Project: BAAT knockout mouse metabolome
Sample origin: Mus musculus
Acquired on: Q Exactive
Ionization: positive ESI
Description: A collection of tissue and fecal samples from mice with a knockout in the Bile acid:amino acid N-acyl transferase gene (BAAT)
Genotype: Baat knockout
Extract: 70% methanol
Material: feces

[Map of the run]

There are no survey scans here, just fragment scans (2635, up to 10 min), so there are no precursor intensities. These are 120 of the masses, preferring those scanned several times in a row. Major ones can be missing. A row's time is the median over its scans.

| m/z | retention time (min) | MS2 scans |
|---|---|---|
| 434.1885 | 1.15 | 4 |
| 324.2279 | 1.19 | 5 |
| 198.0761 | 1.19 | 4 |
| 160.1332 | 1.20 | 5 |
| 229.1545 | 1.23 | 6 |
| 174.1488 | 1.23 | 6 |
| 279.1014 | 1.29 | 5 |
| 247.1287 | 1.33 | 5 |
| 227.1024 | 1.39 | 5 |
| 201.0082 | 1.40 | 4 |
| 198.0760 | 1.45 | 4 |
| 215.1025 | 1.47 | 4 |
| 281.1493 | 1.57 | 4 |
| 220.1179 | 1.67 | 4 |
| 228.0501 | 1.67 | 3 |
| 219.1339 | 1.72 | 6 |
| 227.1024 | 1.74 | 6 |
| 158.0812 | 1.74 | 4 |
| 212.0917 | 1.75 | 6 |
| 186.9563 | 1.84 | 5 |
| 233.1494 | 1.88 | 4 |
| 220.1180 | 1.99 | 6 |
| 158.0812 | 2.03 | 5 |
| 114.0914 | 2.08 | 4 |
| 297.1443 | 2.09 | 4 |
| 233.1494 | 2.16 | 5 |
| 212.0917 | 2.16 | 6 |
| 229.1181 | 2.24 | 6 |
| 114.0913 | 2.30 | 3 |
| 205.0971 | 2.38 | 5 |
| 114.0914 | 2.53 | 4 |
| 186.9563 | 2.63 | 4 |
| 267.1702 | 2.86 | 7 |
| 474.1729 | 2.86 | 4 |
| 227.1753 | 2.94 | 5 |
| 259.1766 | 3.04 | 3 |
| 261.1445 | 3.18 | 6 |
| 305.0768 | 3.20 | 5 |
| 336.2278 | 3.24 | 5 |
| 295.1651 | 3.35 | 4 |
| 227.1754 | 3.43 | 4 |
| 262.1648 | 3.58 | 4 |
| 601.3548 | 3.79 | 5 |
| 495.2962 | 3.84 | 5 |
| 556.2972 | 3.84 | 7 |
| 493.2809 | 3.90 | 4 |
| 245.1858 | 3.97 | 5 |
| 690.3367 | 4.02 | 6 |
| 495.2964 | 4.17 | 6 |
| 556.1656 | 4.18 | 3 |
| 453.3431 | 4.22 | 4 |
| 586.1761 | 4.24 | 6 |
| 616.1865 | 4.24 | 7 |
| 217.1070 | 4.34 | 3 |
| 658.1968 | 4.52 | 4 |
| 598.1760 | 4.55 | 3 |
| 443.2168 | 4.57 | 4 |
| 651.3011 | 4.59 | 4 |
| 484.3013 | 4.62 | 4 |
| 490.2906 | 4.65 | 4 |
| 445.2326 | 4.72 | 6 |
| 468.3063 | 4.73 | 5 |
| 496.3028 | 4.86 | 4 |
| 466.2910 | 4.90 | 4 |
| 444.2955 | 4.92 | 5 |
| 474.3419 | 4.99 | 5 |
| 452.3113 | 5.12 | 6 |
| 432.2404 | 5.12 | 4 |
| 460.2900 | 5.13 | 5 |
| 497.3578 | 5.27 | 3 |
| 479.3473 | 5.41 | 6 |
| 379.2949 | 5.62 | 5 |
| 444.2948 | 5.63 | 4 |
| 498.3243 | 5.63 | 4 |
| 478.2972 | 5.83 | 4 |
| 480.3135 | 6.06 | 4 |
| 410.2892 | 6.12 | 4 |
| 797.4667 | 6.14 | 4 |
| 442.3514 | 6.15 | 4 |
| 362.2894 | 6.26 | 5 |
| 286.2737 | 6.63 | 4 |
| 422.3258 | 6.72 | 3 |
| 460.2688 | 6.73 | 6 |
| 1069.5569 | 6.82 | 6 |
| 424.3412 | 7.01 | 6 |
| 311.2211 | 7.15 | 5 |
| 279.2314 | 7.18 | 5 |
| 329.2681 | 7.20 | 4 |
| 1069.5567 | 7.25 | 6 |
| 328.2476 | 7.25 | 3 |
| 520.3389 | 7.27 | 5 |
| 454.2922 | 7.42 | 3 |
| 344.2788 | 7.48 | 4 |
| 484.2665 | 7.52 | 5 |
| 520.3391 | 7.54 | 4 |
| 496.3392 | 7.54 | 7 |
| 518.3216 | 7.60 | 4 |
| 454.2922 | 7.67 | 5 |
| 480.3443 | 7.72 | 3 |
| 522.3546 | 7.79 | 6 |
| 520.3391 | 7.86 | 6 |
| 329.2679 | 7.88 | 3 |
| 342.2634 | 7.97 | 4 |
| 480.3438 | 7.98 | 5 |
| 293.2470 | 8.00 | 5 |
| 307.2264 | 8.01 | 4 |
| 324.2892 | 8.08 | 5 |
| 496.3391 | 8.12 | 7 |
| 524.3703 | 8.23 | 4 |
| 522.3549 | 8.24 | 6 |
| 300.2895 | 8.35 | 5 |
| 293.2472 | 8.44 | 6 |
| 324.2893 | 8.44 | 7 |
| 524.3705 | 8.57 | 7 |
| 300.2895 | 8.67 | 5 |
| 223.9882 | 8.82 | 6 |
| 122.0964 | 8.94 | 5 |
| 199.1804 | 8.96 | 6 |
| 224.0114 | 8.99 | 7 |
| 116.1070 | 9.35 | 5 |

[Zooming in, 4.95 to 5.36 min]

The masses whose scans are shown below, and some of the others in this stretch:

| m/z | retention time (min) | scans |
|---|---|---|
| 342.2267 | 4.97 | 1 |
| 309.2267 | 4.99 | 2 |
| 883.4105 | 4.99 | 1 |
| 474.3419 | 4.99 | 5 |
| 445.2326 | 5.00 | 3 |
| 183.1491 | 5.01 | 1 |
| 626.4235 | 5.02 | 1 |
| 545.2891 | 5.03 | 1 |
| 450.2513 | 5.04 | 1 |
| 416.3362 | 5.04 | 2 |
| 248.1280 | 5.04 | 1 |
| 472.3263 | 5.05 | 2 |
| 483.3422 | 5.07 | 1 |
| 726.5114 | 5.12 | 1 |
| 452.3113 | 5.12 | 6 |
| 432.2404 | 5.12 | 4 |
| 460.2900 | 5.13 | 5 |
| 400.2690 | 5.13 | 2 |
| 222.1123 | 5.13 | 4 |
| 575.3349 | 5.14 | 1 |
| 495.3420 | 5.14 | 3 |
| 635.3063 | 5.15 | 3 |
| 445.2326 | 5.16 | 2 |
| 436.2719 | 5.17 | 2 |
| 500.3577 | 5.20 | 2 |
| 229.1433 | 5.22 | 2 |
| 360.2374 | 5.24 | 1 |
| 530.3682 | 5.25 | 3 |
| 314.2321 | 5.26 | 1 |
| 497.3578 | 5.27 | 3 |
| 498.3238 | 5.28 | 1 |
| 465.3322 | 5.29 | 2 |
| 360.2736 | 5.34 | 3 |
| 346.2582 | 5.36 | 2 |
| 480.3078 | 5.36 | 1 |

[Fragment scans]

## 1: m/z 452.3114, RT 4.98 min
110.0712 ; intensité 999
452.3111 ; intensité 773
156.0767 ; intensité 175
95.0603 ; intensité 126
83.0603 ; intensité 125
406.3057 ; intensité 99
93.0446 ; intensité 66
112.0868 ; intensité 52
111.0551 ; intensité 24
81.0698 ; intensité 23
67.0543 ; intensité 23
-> Ion C24H42N3O5+, likely [M+H]+ of C24H41N3O5; structure open. Confidence 0.93. Class: Carboxylic acids and derivatives.
Peak assignments:
452.3111 C24H42N3O5+ (precursor)
406.3057 C23H40N3O3+ loss of CH2O2
156.0767 C6H10N3O2+
112.0868 C5H10N3+
110.0712 C5H8N3+
95.0603 C5H7N2+
93.0446 C5H5N2+
83.0603 C4H7N2+
Structure candidates for C24H41N3O5 [M+H]+, most likely first:
O=C(O)CCCCCCCCCCCCCCCCC(=O)NC(Cc1cnc[nH]1)C(=O)O (in silico): 0.09
O=C(CCCCCCCC1OC1CCCCCCCCO)NC(Cc1cnc[nH]1)C(=O)O (in silico): 0.05
none of these: 0.86

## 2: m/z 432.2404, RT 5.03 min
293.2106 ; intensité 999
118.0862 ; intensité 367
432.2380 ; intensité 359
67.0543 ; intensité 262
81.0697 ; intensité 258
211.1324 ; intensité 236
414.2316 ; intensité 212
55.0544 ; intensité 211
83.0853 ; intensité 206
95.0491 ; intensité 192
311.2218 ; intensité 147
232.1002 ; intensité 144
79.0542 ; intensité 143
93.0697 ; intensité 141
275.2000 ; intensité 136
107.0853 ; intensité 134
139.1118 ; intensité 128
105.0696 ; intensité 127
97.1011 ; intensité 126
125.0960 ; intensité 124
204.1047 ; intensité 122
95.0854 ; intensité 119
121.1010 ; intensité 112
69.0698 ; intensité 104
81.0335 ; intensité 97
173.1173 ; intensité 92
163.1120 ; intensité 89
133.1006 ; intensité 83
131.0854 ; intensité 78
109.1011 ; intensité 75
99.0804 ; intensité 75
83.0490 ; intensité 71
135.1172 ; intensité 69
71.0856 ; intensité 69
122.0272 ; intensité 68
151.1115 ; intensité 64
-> Tentative composition C21H38NO6S+. This scan alone may not settle the call. Confidence 0.72.
Peak assignments:
432.2380 C21H38NO6S+ (precursor)
414.2316 C21H36NO5S+ loss of H2O
311.2218 C18H31O4+
293.2106 C18H29O3+
275.2000 C18H27O2+
232.1002 C10H18NO3S+
211.1324 C12H19O3+
204.1047 C9H18NO2S+
173.1173 C9H17O3+
163.1120 C11H15O+
151.1115 C10H15O+
139.1118 C9H15O+
135.1172 C10H15+
133.1006 C10H13+
131.0854 C10H11+
125.0960 C8H13O+
122.0272 C3H8NO2S+
121.1010 C9H13+
118.0862 C5H12NO2+
109.1011 C8H13+
107.0853 C8H11+
105.0696 C8H9+
99.0804 C6H11O+
97.1011 C7H13+
95.0854 C7H11+
95.0491 C6H7O+
93.0697 C7H9+
83.0853 C6H11+
83.0490 C5H7O+
81.0697 C6H9+
81.0335 C5H5O+
79.0542 C6H7+
71.0856 C5H11+
69.0698 C5H9+
67.0543 C5H7+
55.0544 C4H7+

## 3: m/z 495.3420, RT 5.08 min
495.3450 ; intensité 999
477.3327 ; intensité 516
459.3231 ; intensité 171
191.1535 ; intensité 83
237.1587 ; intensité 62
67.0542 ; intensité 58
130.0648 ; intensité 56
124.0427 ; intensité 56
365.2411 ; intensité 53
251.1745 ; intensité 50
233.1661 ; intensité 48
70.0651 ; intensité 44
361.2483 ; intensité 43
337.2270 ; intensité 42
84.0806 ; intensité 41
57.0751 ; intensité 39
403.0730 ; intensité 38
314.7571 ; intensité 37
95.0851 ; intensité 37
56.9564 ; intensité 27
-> Tentative composition C27H47N2O6+. Confidence 0.77.
Peak assignments:
495.3450 C27H47N2O6+ (precursor)
477.3327 C27H45N2O5+ loss of H2O
361.2483 C21H33N2O3+
251.1745 C14H23N2O2+
237.1587 C13H21N2O2+
191.1535 C12H19N2+
130.0648 C9H8N+
95.0851 C7H11+
84.0806 C5H10N+
70.0651 C4H8N+
67.0542 C5H7+

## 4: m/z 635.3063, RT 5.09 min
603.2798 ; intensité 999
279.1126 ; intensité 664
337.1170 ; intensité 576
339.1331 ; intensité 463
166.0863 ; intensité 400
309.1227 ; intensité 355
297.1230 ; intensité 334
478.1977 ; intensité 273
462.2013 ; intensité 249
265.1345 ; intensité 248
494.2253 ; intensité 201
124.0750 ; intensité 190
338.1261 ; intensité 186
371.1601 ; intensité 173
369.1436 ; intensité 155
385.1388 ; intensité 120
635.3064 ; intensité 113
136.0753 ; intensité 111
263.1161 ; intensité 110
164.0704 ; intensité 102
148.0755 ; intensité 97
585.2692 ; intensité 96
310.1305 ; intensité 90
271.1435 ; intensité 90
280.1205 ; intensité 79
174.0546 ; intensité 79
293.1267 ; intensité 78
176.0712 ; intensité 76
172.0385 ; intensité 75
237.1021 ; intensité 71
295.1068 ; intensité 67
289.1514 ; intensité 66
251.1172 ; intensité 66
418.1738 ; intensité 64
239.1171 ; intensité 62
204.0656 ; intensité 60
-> Ion C34H43N4O8+, likely [M+H]+ of C34H42N4O8; structure open. Confidence 0.94. Class: Tetrapyrroles and derivatives.
Peak assignments:
635.3064 C34H43N4O8+ (precursor)
603.2798 C33H39N4O7+ loss of CH4O
585.2692 C33H37N4O6+
478.1977 C26H28N3O6+
462.2013 C26H28N3O5+
385.1388 C20H21N2O6+
371.1601 C20H23N2O5+
369.1436 C20H21N2O5+
339.1331 C19H19N2O4+
338.1261 C19H18N2O4+•
337.1170 C19H17N2O4+
309.1227 C18H17N2O3+
297.1230 C17H17N2O3+
295.1068 C17H15N2O3+
279.1126 C17H15N2O2+
271.1435 C16H19N2O2+
251.1172 C16H15N2O+
239.1171 C15H15N2O+
237.1021 C15H13N2O+
204.0656 C11H10NO3+
176.0712 C10H10NO2+
174.0546 C10H8NO2+
172.0385 C10H6NO2+
166.0863 C9H12NO2+
164.0704 C9H10NO2+
148.0755 C9H10NO+
136.0753 C8H10NO+
124.0750 C7H10NO+
Structure candidates for C34H42N4O8 [M+H]+, most likely first:
CCC1=C(C)C(=O)NC1Cc1[nH]c2c(c1C)C(=O)C(C(=O)OC)C2c1[nH]c(CC2NC(=O)C(CCO)=C2C)c(C)c1CCC(=O)O (in silico): 0.07
C=CC1=C(C)C(Cc2[nH]c(C3c4[nH]c(CC5NC(=O)C(C)C5CCO)c(C)c4C(=O)C3C(=O)OC)c(CCC(=O)O)c2C)NC1=O (in silico): 0.03
none of these: 0.90

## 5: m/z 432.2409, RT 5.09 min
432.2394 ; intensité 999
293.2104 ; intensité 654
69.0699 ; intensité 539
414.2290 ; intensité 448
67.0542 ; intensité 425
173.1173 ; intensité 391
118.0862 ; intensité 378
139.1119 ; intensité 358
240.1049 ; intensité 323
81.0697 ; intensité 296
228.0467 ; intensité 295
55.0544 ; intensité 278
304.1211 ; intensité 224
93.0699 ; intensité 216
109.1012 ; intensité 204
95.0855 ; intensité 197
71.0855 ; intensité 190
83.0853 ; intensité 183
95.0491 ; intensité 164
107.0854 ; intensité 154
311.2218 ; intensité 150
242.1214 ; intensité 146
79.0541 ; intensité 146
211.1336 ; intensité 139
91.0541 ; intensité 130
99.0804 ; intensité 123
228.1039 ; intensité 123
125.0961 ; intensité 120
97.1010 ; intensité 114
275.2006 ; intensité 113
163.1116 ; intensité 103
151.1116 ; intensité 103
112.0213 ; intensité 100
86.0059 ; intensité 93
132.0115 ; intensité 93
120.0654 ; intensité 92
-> Tentative composition C21H38NO6S+. This scan alone may not settle the call. Confidence 0.72.
Peak assignments:
432.2394 C21H38NO6S+ (precursor)
414.2290 C21H36NO5S+ loss of H2O
311.2218 C18H31O4+
304.1211 C13H22NO5S+
293.2104 C18H29O3+
275.2006 C18H27O2+
242.1214 C12H20NO2S+
240.1049 C12H18NO2S+
228.0467 C13H10NOS+
211.1336 C12H19O3+
173.1173 C9H17O3+
163.1116 C11H15O+
151.1116 C10H15O+
139.1119 C9H15O+
132.0115 C4H6NO2S+
125.0961 C8H13O+
120.0654 C4H10NO3+
118.0862 C5H12NO2+
112.0213 C5H6NS+
109.1012 C8H13+
107.0854 C8H11+
99.0804 C6H11O+
97.1010 C7H13+
95.0855 C7H11+
95.0491 C6H7O+
93.0699 C7H9+
91.0541 C7H7+
86.0059 C3H4NS+
83.0853 C6H11+
81.0697 C6H9+
79.0541 C6H7+
71.0855 C5H11+
69.0699 C5H9+
67.0542 C5H7+
55.0544 C4H7+

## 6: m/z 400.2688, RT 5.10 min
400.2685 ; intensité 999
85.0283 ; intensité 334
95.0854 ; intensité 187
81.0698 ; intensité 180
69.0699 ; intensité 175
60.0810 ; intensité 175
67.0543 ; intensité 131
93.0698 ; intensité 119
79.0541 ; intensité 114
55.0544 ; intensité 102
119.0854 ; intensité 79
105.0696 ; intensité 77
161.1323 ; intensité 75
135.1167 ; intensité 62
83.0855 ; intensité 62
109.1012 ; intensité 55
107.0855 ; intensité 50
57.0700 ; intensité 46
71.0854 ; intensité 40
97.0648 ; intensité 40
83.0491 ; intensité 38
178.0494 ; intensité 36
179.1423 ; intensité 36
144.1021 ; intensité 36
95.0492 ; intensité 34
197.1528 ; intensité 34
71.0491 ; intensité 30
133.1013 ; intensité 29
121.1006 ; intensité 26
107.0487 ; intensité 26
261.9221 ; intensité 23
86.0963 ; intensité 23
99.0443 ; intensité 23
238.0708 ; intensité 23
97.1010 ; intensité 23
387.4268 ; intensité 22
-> Level 3: CAR 14:2;O2 | C21H37NO6 | [M+H]+.
Peak assignments:
400.2685 C21H38NO6+ (precursor)
197.1528 C12H21O2+
179.1423 C12H19O+
178.0494 C9H8NO3+
161.1323 C12H17+
144.1021 C7H14NO2+
135.1167 C10H15+
133.1013 C10H13+
121.1006 C9H13+
119.0854 C9H11+
109.1012 C8H13+
107.0855 C8H11+
107.0487 C7H7O+
105.0696 C8H9+
99.0443 C5H7O2+
97.1010 C7H13+
97.0648 C6H9O+
95.0854 C7H11+
95.0492 C6H7O+
93.0698 C7H9+
86.0963 C5H12N+
85.0283 C4H5O2+
83.0855 C6H11+
83.0491 C5H7O+
81.0698 C6H9+
79.0541 C6H7+
71.0854 C5H11+
71.0491 C4H7O+
69.0699 C5H9+
67.0543 C5H7+
60.0810 C3H10N+
57.0700 C4H9+
55.0544 C4H7+

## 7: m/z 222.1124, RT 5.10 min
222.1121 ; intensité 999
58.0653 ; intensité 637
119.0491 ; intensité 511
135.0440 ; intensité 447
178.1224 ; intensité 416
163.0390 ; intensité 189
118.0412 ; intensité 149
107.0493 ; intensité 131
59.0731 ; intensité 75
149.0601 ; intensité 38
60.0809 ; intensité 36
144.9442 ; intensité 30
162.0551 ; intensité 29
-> The ion is C12H16NO3+. Confidence 1.00.
Peak assignments:
222.1121 C12H16NO3+ (precursor)
178.1224 C11H16NO+ loss of CO2
163.0390 C9H7O3+ loss of C3H9N
162.0551 C9H8NO2+ loss of C3H8O
149.0601 C9H9O2+ loss of C3H7NO
135.0440 C8H7O2+ loss of C4H9NO
119.0491 C8H7O+
118.0412 C8H6O+•
107.0493 C7H7O+
60.0809 C3H10N+
58.0653 C3H8N+

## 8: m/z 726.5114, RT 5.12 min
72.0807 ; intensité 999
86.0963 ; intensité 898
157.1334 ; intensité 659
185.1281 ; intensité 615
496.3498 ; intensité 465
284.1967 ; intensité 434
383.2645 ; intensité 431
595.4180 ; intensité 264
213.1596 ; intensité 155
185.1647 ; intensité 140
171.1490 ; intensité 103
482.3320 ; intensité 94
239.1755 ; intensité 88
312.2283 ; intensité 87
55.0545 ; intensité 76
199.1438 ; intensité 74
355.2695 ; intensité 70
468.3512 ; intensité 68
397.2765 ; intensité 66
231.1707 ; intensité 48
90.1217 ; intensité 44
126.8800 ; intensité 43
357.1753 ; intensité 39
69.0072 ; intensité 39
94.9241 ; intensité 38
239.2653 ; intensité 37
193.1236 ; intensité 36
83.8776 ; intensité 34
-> Ion C36H68N7O8+, likely [M+H]+ of C36H67N7O8; structure open. Confidence 0.98. Class: Carboxylic acids and derivatives.
Peak assignments:
496.3498 C25H46N5O5+
482.3320 C24H44N5O5+
397.2765 C15H37N6O6+
355.2695 C18H35N4O3+
312.2283 C16H30N3O3+
284.1967 C14H26N3O3+
239.1755 C13H23N2O2+
231.1707 C11H23N2O3+
213.1596 C11H21N2O2+
199.1438 C10H19N2O2+
185.1647 C10H21N2O+
185.1281 C9H17N2O2+
171.1490 C9H19N2O+
157.1334 C8H17N2O+
86.0963 C5H12N+
72.0807 C4H10N+
55.0545 C4H7+

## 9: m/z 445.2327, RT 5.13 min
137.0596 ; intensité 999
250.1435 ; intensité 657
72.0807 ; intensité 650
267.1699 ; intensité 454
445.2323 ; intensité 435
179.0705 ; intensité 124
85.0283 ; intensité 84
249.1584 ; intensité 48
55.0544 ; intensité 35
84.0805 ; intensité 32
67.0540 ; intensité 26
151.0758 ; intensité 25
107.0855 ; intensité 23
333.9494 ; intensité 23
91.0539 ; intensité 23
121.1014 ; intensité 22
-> [M+H]+ of C24H32N2O6; best candidate, uncertain: JBIR-94, COc1cc(CCC(=O)NCCCCNC(=O)CCc2ccc(O)c(OC)c2)ccc1O. Confidence 0.68. Class: Phenols.
Peak assignments:
445.2323 C24H33N2O6+ (precursor)
267.1699 C14H23N2O3+
250.1435 C14H20NO3+
179.0705 C10H11O3+
137.0596 C8H9O2+
85.0283 C4H5O2+
72.0807 C4H10N+
Structure candidates for C24H32N2O6 [M+H]+, most likely first:
JBIR-94, COc1cc(CCC(=O)NCCCCNC(=O)CCc2ccc(O)c(OC)c2)ccc1O: 0.68
none of these: 0.32

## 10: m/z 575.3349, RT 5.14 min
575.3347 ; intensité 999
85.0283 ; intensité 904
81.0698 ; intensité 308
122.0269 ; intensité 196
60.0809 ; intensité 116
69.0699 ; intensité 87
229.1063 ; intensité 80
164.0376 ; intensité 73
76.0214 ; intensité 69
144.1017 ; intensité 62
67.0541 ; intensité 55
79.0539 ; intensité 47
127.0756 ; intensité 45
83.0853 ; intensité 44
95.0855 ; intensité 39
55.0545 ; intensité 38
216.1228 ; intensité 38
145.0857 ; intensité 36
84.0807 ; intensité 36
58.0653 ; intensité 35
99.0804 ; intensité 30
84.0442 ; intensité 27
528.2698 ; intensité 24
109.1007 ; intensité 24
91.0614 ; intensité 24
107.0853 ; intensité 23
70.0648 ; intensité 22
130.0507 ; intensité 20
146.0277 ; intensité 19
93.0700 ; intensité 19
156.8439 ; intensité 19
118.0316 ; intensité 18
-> Fragments with one fitting formula: 144.1017 C7H14NO2+, 85.0283 C4H5O2+, 81.0698 C6H9+, 79.0539 C6H7+, 69.0699 C5H9+, 67.0541 C5H7+, 60.0809 C3H10N+. Ranked ion formulas (unconfirmed): C28H51N2O8S+ 0.11. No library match.

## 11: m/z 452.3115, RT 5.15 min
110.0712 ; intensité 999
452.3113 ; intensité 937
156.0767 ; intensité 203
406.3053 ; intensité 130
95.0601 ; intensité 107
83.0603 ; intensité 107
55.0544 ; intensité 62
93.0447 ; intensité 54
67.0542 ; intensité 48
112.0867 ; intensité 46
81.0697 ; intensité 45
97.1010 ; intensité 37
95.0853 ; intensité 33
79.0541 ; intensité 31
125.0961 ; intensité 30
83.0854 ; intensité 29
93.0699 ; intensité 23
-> Ion C24H42N3O5+, likely [M+H]+ of C24H41N3O5; structure open. Confidence 0.92. Class: Carboxylic acids and derivatives.
Peak assignments:
452.3113 C24H42N3O5+ (precursor)
406.3053 C23H40N3O3+ loss of CH2O2
156.0767 C6H10N3O2+
112.0867 C5H10N3+
110.0712 C5H8N3+
95.0601 C5H7N2+
93.0447 C5H5N2+
83.0603 C4H7N2+
81.0697 C6H9+
67.0542 C5H7+
55.0544 C4H7+
Structure candidates for C24H41N3O5 [M+H]+, most likely first:
O=C(O)CCCCCCCCCCCCCCCCC(=O)NC(Cc1cnc[nH]1)C(=O)O (in silico): 0.09
O=C(CCCCCCCC1OC1CCCCCCCCO)NC(Cc1cnc[nH]1)C(=O)O (in silico): 0.05
none of these: 0.86

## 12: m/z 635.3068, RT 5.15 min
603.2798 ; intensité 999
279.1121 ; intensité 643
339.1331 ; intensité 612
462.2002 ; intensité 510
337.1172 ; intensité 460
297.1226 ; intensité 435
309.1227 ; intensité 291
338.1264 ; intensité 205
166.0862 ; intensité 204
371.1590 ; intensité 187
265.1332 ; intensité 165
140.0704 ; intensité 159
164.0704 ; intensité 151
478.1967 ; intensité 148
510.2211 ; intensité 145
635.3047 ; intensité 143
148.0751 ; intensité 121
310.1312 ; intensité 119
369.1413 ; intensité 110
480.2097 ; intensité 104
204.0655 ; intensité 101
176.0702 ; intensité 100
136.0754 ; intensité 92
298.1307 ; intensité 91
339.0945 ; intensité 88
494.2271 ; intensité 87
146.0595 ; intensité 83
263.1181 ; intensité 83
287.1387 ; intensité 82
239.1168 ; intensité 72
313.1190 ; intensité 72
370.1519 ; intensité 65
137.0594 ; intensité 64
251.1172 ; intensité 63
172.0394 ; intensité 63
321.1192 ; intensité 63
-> Ion C34H43N4O8+, likely [M+H]+ of C34H42N4O8; structure open. Confidence 0.93. Class: Tetrapyrroles and derivatives.
Peak assignments:
635.3047 C34H43N4O8+ (precursor)
603.2798 C33H39N4O7+ loss of CH4O
494.2271 C27H32N3O6+
478.1967 C26H28N3O6+
462.2002 C23H30N2O8+•
371.1590 C20H23N2O5+
339.1331 C19H19N2O4+
338.1264 C19H18N2O4+•
337.1172 C19H17N2O4+
321.1192 C14H17N4O5+
313.1190 C17H17N2O4+
310.1312 C18H18N2O3+•
309.1227 C18H17N2O3+
297.1226 C17H17N2O3+
287.1387 C16H19N2O3+
279.1121 C17H15N2O2+
265.1332 C17H17N2O+
263.1181 C17H15N2O+
251.1172 C16H15N2O+
239.1168 C15H15N2O+
204.0655 C11H10NO3+
176.0702 C10H10NO2+
172.0394 C10H6NO2+
166.0862 C9H12NO2+
164.0704 C9H10NO2+
148.0751 C9H10NO+
146.0595 C9H8NO+
140.0704 C7H10NO2+
137.0594 C8H9O2+
136.0754 C8H10NO+
Structure candidates for C34H42N4O8 [M+H]+, most likely first:
CCC1=C(C)C(=O)NC1Cc1[nH]c2c(c1C)C(=O)C(C(=O)OC)C2c1[nH]c(CC2NC(=O)C(CCO)=C2C)c(C)c1CCC(=O)O (in silico): 0.07
C=CC1=C(C)C(Cc2[nH]c(C3c4[nH]c(CC5NC(=O)C(C)C5CCO)c(C)c4C(=O)C3C(=O)OC)c(CCC(=O)O)c2C)NC1=O (in silico): 0.03
none of these: 0.90

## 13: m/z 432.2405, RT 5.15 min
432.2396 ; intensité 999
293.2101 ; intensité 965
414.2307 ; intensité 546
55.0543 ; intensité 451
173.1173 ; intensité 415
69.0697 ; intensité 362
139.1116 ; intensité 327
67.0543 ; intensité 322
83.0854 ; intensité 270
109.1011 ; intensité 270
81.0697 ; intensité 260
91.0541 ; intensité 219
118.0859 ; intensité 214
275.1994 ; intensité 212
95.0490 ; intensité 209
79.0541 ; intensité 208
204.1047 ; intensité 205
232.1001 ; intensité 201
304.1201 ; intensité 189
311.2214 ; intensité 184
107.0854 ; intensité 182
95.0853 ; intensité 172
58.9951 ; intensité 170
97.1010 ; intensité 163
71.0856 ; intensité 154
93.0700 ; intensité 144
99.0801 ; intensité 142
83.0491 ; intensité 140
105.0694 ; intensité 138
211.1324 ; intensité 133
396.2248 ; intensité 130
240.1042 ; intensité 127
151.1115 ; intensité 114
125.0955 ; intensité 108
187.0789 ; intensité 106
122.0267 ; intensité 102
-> Tentative composition C21H38NO6S+. Confidence 0.54.
Peak assignments:
432.2396 C21H38NO6S+ (precursor)
414.2307 C21H36NO5S+ loss of H2O
311.2214 C18H31O4+
304.1201 C13H22NO5S+
293.2101 C18H29O3+
275.1994 C18H27O2+
240.1042 C12H18NO2S+
232.1001 C10H18NO3S+
211.1324 C12H19O3+
204.1047 C9H18NO2S+
187.0789 C9H15O2S+
173.1173 C9H17O3+
151.1115 C10H15O+
139.1116 C9H15O+
125.0955 C8H13O+
122.0267 C3H8NO2S+
118.0859 C5H12NO2+
109.1011 C8H13+
107.0854 C8H11+
105.0694 C8H9+
99.0801 C6H11O+
97.1010 C7H13+
95.0853 C7H11+
95.0490 C6H7O+
93.0700 C7H9+
91.0541 C7H7+
83.0854 C6H11+
83.0491 C5H7O+
81.0697 C6H9+
79.0541 C6H7+
71.0856 C5H11+
69.0697 C5H9+
67.0543 C5H7+
58.9951 C2H3S+
55.0543 C4H7+

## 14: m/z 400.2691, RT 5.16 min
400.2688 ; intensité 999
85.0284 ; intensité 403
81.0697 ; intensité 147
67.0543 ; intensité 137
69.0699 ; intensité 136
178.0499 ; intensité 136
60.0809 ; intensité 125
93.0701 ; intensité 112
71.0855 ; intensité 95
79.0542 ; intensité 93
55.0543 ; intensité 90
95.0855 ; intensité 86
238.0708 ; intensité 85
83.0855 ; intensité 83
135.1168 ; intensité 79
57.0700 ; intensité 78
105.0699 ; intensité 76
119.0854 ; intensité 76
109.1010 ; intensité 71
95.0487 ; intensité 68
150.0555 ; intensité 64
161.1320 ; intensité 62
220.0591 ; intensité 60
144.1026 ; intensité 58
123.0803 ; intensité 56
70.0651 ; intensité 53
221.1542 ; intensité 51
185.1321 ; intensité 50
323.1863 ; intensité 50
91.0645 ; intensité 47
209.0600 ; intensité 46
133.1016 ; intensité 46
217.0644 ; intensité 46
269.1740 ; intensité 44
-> Lipid: CAR 14:2;O2 (C21H37NO6, [M+H]+). Only the carbons, unsaturation and extra oxygens of the chain are known.
Peak assignments:
400.2688 C21H38NO6+ (precursor)
269.1740 C15H25O4+
221.1542 C14H21O2+
185.1321 C14H17+
178.0499 C9H8NO3+
161.1320 C12H17+
150.0555 C8H8NO2+
144.1026 C7H14NO2+
135.1168 C10H15+
133.1016 C10H13+
123.0803 C8H11O+
119.0854 C9H11+
109.1010 C8H13+
105.0699 C8H9+
95.0855 C7H11+
95.0487 C6H7O+
93.0701 C7H9+
85.0284 C4H5O2+
83.0855 C6H11+
81.0697 C6H9+
79.0542 C6H7+
71.0855 C5H11+
70.0651 C4H8N+
69.0699 C5H9+
67.0543 C5H7+
60.0809 C3H10N+
57.0700 C4H9+
55.0543 C4H7+

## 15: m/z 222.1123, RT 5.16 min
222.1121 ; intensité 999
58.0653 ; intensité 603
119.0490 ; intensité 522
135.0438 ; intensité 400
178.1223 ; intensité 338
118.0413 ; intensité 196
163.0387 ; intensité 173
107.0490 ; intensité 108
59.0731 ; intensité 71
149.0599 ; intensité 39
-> The ion is C12H16NO3+. Confidence 1.00.
Peak assignments:
222.1121 C12H16NO3+ (precursor)
178.1223 C11H16NO+ loss of CO2
163.0387 C9H7O3+ loss of C3H9N
149.0599 C9H9O2+ loss of C3H7NO
135.0438 C8H7O2+ loss of C4H9NO
119.0490 C8H7O+
118.0413 C8H6O+•
107.0490 C7H7O+
58.0653 C3H8N+

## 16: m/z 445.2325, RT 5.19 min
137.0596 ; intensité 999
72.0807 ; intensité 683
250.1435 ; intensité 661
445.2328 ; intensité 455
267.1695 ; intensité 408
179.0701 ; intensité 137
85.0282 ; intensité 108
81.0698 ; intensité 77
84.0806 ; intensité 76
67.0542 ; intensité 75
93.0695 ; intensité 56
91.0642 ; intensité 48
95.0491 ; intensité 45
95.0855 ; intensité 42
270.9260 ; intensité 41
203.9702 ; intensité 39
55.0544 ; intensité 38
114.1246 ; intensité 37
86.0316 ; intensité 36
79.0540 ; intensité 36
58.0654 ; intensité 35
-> [M+H]+ of C24H32N2O6; best candidate, uncertain: JBIR-94, COc1cc(CCC(=O)NCCCCNC(=O)CCc2ccc(O)c(OC)c2)ccc1O. Confidence 0.67. Class: Phenols.
Peak assignments:
445.2328 C24H33N2O6+ (precursor)
267.1695 C14H23N2O3+
250.1435 C14H20NO3+
179.0701 C10H11O3+
137.0596 C8H9O2+
95.0855 C7H11+
95.0491 C6H7O+
93.0695 C7H9+
85.0282 C4H5O2+
84.0806 C5H10N+
81.0698 C6H9+
72.0807 C4H10N+
67.0542 C5H7+
Structure candidates for C24H32N2O6 [M+H]+, most likely first:
JBIR-94, COc1cc(CCC(=O)NCCCCNC(=O)CCc2ccc(O)c(OC)c2)ccc1O: 0.67
none of these: 0.33

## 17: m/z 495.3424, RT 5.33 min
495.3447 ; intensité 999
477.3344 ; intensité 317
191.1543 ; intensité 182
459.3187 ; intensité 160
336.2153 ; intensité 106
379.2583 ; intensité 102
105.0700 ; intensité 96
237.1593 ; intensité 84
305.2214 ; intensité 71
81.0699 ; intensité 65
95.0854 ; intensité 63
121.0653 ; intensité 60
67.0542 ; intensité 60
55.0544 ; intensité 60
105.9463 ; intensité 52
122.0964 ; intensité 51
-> Tentative composition C27H47N2O6+. Confidence 0.56.
Peak assignments:
495.3447 C27H47N2O6+ (precursor)
379.2583 C21H35N2O4+
305.2214 C18H29N2O2+
237.1593 C13H21N2O2+
191.1543 C12H19N2+
122.0964 C8H12N+
121.0653 C8H9O+
105.0700 C8H9+
95.0854 C7H11+
81.0699 C6H9+
67.0542 C5H7+
55.0544 C4H7+

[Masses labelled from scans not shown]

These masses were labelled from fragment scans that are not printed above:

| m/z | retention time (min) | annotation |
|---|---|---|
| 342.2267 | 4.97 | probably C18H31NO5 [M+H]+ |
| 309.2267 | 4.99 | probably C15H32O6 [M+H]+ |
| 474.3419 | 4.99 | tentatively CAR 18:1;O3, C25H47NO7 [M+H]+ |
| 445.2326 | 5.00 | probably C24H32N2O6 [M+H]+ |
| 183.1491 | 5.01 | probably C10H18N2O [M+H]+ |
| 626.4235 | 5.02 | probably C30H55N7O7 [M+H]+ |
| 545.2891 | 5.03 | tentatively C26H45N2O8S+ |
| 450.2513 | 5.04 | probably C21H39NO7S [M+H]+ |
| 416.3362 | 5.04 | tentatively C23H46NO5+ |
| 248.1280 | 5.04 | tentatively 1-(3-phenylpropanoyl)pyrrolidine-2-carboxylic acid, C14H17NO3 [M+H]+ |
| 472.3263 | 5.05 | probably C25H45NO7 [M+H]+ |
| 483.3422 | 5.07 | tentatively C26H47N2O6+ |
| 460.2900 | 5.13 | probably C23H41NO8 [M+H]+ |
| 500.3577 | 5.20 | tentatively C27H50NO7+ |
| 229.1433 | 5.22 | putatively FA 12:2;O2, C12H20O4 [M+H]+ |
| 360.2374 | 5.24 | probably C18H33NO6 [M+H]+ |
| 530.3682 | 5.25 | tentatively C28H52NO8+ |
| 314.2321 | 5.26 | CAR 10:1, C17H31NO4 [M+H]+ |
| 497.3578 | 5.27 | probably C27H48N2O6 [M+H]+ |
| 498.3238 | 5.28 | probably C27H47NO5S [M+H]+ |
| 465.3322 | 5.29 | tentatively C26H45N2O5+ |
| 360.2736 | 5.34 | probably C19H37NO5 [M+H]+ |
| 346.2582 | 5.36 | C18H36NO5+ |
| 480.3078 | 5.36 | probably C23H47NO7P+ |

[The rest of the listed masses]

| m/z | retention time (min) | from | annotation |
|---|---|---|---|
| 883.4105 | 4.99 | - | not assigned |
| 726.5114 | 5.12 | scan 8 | probably C36H67N7O8 [M+H]+ |
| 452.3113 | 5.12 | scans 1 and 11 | probably C24H41N3O5 [M+H]+ |
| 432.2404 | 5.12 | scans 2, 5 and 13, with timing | probably [M+H-H2O]+ of the molecule that gives 450.2513 (C21H39NO7S) |
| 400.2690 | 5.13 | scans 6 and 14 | CAR 14:2;O2, C21H37NO6 [M+H]+ |
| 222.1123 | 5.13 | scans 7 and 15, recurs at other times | C12H16NO3+ (perhaps background, or a peak's tail) |
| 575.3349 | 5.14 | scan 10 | not assigned |
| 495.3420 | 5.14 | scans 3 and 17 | tentatively C27H47N2O6+ |
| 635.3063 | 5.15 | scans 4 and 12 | probably C34H42N4O8 [M+H]+ |
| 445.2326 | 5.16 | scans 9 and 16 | tentatively JBIR-94, C24H32N2O6 [M+H]+ |
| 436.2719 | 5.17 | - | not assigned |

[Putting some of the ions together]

- At 5.04 min, 2 masses probably come from one molecule, C21H39NO7S: 450.2513 [M+H]+ and 432.2404 [M+H-H2O]+.